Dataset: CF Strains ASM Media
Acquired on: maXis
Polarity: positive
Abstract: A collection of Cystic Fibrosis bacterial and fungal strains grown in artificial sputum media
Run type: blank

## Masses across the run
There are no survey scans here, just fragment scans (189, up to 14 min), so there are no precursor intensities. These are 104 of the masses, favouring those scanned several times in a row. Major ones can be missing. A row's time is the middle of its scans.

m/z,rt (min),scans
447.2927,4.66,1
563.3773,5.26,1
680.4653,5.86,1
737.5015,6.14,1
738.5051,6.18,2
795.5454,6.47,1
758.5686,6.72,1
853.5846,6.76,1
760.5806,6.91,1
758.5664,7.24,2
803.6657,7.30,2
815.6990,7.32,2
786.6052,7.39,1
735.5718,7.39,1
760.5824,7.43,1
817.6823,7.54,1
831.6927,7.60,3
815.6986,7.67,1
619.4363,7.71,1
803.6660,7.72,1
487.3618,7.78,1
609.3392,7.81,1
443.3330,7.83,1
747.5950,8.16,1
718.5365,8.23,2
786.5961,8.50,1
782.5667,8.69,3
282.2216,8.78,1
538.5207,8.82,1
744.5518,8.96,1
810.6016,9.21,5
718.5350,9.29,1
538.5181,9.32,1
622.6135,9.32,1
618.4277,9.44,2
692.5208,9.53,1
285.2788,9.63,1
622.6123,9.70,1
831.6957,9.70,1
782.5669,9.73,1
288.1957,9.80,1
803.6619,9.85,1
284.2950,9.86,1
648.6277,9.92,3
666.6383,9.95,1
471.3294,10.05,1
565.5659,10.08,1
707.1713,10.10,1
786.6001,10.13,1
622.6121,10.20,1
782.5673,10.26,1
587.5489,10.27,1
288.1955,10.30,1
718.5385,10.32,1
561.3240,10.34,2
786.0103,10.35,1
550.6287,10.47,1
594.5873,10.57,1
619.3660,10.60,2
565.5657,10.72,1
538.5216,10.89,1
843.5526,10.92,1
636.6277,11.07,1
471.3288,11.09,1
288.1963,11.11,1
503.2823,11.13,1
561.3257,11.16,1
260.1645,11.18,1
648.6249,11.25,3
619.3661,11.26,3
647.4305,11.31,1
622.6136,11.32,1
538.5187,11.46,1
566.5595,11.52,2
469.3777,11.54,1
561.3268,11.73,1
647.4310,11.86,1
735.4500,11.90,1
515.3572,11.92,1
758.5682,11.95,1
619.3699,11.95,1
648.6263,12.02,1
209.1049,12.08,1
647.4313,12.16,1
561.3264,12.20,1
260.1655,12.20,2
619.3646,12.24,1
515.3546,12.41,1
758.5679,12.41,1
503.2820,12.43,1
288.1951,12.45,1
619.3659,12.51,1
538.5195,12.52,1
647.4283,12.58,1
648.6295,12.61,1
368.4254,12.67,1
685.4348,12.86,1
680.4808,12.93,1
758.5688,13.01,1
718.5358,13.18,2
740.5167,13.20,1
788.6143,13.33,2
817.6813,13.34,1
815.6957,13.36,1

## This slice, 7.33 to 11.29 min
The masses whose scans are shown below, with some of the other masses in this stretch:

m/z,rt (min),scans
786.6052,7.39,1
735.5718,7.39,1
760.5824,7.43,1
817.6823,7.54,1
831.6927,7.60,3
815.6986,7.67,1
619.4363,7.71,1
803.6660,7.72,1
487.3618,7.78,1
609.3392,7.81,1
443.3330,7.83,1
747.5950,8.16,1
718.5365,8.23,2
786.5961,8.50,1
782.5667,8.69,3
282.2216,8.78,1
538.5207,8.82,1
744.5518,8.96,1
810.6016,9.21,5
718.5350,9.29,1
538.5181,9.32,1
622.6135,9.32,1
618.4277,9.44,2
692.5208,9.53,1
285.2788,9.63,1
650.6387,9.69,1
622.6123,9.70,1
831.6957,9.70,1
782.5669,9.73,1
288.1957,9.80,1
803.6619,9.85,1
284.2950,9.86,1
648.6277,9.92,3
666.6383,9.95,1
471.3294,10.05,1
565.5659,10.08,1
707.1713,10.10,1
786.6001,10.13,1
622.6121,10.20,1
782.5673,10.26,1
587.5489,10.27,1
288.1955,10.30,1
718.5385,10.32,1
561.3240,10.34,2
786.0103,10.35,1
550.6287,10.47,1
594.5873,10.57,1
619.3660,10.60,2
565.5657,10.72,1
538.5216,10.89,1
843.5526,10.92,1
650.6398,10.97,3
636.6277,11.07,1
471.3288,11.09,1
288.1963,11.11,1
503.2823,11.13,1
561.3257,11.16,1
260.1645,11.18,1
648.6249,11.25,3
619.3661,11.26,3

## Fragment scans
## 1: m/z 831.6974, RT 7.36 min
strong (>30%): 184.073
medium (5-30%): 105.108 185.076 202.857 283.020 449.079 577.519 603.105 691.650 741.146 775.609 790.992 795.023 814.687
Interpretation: Best ion formula, uncertain: C47H96N2O7P+. (p = 0.74).
Peak assignments:
  184.073 C5H15NO4P+

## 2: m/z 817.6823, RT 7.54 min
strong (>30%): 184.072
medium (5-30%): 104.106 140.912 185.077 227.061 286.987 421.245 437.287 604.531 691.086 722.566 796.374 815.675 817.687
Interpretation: Likely the lipid PC O-38:2 (C46H90NO7P, [M+NH4]+). (p = 0.74).
Peak assignments:
  104.106 C5H14NO+
  184.072 C5H15NO4P+
  817.687 precursor

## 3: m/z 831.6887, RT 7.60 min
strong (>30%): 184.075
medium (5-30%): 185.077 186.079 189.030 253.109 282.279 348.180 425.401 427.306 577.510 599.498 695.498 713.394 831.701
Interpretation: Best ion formula, uncertain: C47H96N2O7P+. This scan alone may not settle the call. (p = 0.71).
Peak assignments:
  184.075 C12H10NO+
  282.279 C18H36NO+
  831.701 precursor

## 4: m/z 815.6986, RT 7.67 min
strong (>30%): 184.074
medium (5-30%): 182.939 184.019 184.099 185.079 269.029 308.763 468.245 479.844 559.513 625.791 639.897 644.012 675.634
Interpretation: Likely the lipid SM 42:1;O2 (C47H95N2O6P, [M+H]+). (p = 0.84).
Peak assignments:
  184.074 C5H15NO4P+

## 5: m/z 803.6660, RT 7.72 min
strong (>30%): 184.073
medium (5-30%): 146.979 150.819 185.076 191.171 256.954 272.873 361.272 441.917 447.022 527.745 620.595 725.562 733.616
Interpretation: Best ion formula, uncertain: C45H92N2O7P+. (p = 0.57).
Peak assignments:
  184.073 C5H15NO4P+

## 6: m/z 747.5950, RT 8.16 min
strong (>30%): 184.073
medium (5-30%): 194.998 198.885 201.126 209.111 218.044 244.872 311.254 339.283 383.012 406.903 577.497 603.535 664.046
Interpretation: Best ion formula, uncertain: C41H84N2O7P+.
Peak assignments:
  184.073 C5H15NO4P+
  577.497 C33H70O5P+ (loss of C8H14N2O2)

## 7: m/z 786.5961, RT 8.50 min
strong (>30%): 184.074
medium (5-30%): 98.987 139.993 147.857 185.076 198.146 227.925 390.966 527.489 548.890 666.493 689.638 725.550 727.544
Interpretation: Best ion formula, uncertain: C44H85NO8P+. (p = 0.74). Likely class: Glycerophospholipids.
Peak assignments:
  184.074 C5H15NO4P+
  725.550 C42H78O7P+ (loss of C2H7NO)

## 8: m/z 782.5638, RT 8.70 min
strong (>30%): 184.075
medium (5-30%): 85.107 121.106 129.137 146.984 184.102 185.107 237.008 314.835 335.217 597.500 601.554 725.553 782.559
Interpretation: Tentatively the lipid PC 36:4 (C44H80NO8P, [M+H]+). This scan alone may not settle the call. (p = 0.67).
Peak assignments:
  146.984 C4H4O4P+
  601.554 C40H73O3+ (loss of C4H8NO5P)
  725.553 C42H78O7P+ (loss of C2H3NO)

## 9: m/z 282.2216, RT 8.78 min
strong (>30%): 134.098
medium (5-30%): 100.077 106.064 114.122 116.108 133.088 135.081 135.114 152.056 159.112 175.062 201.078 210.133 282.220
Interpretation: Best ion formula, uncertain: C20H28N+. Some main peaks are unassigned, so the spectrum may be mixed.

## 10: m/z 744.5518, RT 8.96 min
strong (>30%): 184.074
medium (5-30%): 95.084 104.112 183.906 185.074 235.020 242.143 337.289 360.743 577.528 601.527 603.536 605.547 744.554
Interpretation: Best ion formula, uncertain: C41H79NO8P+. (p = 0.74). Likely class: Glycerophospholipids.
Peak assignments:
  95.084 C7H11+
  184.074 C5H15NO4P+
  577.528 C34H74O4P+ (loss of C7H5NO4)
  603.536 C39H71O4+ (loss of C2H8NO4P)
  744.554 precursor

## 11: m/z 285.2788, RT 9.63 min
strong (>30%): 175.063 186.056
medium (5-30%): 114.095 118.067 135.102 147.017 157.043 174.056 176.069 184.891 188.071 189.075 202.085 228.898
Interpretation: Best ion formula, uncertain: C18H37O2+. Some main peaks are unassigned, so the spectrum may be mixed.

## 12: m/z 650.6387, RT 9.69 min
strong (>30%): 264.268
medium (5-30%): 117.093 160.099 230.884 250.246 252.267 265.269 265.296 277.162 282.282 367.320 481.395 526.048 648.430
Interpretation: Ion C42H84NO3+, likely [M+H]+ of C42H83NO3; structure open. This scan alone may not settle the call. (p = 0.75).
Peak assignments:
  252.267 C17H34N+
  264.268 C18H34N+
  367.320 C23H43O3+

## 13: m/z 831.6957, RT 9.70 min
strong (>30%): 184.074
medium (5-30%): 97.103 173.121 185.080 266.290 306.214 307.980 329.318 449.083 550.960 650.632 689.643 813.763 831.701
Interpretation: Best ion formula, uncertain: C47H96N2O7P+. (p = 0.74). Likely class: Glycerophospholipids.
Peak assignments:
  184.074 C5H15NO4P+
  185.080 C9H13O4+
  831.701 precursor

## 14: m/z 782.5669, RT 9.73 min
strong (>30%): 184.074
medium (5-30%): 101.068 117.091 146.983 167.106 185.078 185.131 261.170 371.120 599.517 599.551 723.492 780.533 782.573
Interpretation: Ion C44H81NO8P+, likely [M+H]+ of C44H80NO8P; structure open. (p = 0.90). Likely class: Glycerophospholipids.
Peak assignments:
  117.091 C6H13O2+
  167.106 C10H15O2+
  184.074 C5H15NO4P+
  185.131 C14H17+
  261.170 C13H25O5+
  599.551 C37H76O3P+ (loss of C7H5NO5)
  723.492 C41H72O8P+ (loss of C3H9N)
  782.573 precursor

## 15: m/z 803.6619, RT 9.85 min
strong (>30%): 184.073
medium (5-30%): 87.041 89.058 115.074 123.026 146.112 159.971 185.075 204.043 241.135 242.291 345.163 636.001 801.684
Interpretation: Tentatively the lipid SM 40:1;O3 (C45H91N2O7P, [M+H]+). (p = 0.57).
Peak assignments:
  184.073 C5H15NO4P+
  204.043 C7H11NO4P+

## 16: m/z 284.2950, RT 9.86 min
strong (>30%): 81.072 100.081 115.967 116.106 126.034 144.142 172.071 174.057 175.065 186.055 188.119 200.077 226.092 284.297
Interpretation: Best ion formula, uncertain: C18H38NO+. Some main peaks are unassigned, so the spectrum may be mixed.

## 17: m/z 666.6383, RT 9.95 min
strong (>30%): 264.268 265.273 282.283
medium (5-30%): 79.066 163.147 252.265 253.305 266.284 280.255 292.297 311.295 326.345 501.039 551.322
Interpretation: Likely the lipid Cer 42:1;O3 (C42H83NO4, [M+H]+). Some main peaks are unassigned, so the spectrum may be mixed.

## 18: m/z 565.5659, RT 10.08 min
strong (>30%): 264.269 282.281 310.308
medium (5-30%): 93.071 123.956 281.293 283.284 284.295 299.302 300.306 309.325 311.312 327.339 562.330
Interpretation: Likely N-[2-(hexadecanoylamino)ethyl]octadecanamide, CCCCCCCCCCCCCCCCCC(=O)NCCNC(=O)CCCCCCCCCCCCCCC or a close isomer (C36H72N2O2, [M+H]+). (p = 0.72). Likely class: Fatty Acyls.
Peak assignments:
  264.269 C18H34N+
  281.293 C18H37N2+
  282.281 C18H36NO+
  284.295 C18H38NO+
  309.325 C20H41N2+
  310.308 C20H40NO+
  327.339 C20H43N2O+

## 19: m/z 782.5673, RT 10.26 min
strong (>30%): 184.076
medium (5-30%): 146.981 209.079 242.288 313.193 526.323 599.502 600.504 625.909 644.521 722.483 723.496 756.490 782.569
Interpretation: Likely the lipid PC 36:4 (C44H80NO8P, [M+H]+). (p = 0.74).
Peak assignments:
  184.076 C12H10NO+
  209.079 C11H13O4+
  599.502 C39H67O4+ (loss of C5H14NO4P)
  723.496 C41H72O8P+ (loss of C3H9N)
  782.569 precursor

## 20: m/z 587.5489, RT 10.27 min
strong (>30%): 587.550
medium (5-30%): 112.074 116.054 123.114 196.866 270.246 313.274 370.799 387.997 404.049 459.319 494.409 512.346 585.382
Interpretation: Composition C36H72N2NaO2+; not identified further. Another ion of the same compound would help confirm this.

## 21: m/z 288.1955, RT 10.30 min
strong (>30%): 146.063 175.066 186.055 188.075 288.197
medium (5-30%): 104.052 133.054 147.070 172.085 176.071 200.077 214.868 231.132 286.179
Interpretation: Composition C18H26NO2+; not identified further. This scan alone may not settle the call. Some main peaks are unassigned, so the spectrum may be mixed.

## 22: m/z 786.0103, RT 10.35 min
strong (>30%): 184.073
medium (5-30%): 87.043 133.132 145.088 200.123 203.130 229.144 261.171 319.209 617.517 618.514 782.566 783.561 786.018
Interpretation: Low-mass fragments fit 87.043 C4H7O2+.

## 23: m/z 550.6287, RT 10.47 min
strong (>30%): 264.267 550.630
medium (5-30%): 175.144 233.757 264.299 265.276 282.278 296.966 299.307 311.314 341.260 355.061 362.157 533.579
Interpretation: Best ion formula, uncertain: C38H80N+. Some main peaks are unassigned, so the spectrum may be mixed.

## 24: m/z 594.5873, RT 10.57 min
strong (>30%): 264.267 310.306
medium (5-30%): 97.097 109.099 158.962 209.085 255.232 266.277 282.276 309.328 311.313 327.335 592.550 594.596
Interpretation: Best ion formula, uncertain: C38H76NO3+. This scan alone may not settle the call. Some main peaks are unassigned, so the spectrum may be mixed.

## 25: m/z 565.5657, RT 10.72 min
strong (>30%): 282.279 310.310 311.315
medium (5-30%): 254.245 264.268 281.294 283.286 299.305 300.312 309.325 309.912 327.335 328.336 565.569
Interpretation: Likely N-[2-(hexadecanoylamino)ethyl]octadecanamide, CCCCCCCCCCCCCCCCCC(=O)NCCNC(=O)CCCCCCCCCCCCCCC or a close isomer (C36H72N2O2, [M+H]+). (p = 0.75). Likely class: Fatty Acyls.
Peak assignments:
  264.268 C18H34N+
  281.294 C18H37N2+
  282.279 C18H36NO+
  299.305 C18H39N2O+
  309.325 C20H41N2+
  310.310 C20H40NO+
  327.335 C20H43N2O+
  565.569 precursor

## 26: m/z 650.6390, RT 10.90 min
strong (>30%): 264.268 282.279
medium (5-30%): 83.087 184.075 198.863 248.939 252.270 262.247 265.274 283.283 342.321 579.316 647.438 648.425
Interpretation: Ion C42H84NO3+, likely [M+H]+ of C42H83NO3; structure open. (p = 0.72). Likely class: Sphingolipids. This scan alone may not settle the call.
Peak assignments:
  252.270 C17H34N+
  264.268 C18H34N+
  282.279 C18H36NO+

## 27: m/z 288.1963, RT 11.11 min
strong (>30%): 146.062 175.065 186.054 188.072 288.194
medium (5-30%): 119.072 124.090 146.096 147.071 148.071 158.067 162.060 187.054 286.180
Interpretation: Composition C18H26NO2+; not identified further. Some main peaks are unassigned, so the spectrum may be mixed.

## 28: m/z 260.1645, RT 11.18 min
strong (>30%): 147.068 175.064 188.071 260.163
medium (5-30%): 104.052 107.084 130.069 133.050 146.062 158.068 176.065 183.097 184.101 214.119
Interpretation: [M+H]+ of C16H21NO2; a weak lead is 2-heptyl-3-hydroxy-4(1H)-Quinolone, CCCCCCCc1nc2ccccc2c(O)c1O or something close to it. (p = 0.57).
Peak assignments:
  188.071 C11H10NO2+ (loss of C5H12)
  260.163 precursor
Structure candidates for C16H21NO2 [M+H]+, most likely first:
  2-heptyl-3-hydroxy-4(1H)-Quinolone, CCCCCCCc1nc2ccccc2c(O)c1O, p=0.43
  not listed, p=0.57

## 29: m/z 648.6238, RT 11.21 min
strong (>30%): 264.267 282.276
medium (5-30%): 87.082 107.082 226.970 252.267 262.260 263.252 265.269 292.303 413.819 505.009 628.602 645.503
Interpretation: Composition C42H82NO3+; not identified further. This scan alone may not settle the call.

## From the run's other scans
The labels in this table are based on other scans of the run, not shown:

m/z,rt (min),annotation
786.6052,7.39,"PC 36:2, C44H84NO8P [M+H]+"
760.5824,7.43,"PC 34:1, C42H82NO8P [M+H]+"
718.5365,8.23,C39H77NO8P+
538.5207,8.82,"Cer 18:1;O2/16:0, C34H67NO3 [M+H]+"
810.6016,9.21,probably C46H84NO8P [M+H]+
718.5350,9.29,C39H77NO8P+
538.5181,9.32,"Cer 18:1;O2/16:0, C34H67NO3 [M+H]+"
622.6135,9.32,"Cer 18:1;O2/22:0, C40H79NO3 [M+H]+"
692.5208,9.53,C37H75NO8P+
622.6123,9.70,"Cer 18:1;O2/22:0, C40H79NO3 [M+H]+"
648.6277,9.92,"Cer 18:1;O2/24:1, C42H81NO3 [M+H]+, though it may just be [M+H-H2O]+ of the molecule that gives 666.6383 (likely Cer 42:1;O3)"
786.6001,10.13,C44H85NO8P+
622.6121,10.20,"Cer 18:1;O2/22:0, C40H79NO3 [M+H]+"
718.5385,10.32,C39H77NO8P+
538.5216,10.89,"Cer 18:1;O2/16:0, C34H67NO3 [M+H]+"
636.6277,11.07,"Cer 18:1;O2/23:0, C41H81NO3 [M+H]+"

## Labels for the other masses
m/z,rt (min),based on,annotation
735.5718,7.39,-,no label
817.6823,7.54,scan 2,"likely PC O-38:2, C46H90NO7P [M+NH4]+"
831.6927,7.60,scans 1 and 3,tentatively C47H96N2O7P+
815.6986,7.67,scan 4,"likely SM 42:1;O2, C47H95N2O6P [M+H]+"
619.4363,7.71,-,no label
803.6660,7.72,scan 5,tentatively C45H92N2O7P+
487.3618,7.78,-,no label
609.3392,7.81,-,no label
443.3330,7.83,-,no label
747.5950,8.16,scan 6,tentatively C41H84N2O7P+
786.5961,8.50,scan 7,tentatively C44H85NO8P+
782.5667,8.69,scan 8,"tentatively PC 36:4, C44H80NO8P [M+H]+"
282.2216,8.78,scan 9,tentatively C20H28N+ (the spectrum may be mixed)
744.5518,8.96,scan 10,tentatively C41H79NO8P+
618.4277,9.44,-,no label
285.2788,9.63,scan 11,tentatively C18H37O2+ (the spectrum may be mixed)
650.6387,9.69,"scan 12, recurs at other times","probably C42H83NO3 [M+H]+ (perhaps background, or a peak's tail)"
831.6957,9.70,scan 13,tentatively C47H96N2O7P+
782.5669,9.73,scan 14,probably C44H80NO8P [M+H]+
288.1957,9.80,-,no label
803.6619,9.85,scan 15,"tentatively SM 40:1;O3, C45H91N2O7P [M+H]+"
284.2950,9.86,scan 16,tentatively C18H38NO+ (the spectrum may be mixed)
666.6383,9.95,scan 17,"likely Cer 42:1;O3, C42H83NO4 [M+H]+ (the spectrum may be mixed)"
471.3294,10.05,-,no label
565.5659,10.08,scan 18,"likely N-[2-(hexadecanoylamino)ethyl]octadecanamide or an isomer, C36H72N2O2 [M+H]+, usually a lab contaminant"
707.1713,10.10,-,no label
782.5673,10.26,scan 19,"likely PC 36:4, C44H80NO8P [M+H]+"
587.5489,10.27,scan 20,probably C36H72N2NaO2+
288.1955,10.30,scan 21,probably C18H26NO2+ (the spectrum may be mixed)
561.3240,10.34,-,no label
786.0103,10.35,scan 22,no label
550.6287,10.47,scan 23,tentatively C38H80N+ (the spectrum may be mixed)
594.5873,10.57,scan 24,tentatively C38H76NO3+ (the spectrum may be mixed)
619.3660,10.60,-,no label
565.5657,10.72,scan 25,"likely N-[2-(hexadecanoylamino)ethyl]octadecanamide or an isomer, C36H72N2O2 [M+H]+, usually a lab contaminant"
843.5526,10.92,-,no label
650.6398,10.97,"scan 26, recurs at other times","probably C42H83NO3 [M+H]+ (perhaps background, or a peak's tail)"
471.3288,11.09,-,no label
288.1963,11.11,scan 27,probably C18H26NO2+ (the spectrum may be mixed)
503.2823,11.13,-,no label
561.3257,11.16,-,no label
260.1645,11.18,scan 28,"tentatively 2-heptyl-3-hydroxy-4(1H)-Quinolone or an isomer, C16H21NO2 [M+H]+"
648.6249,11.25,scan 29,probably C42H82NO3+
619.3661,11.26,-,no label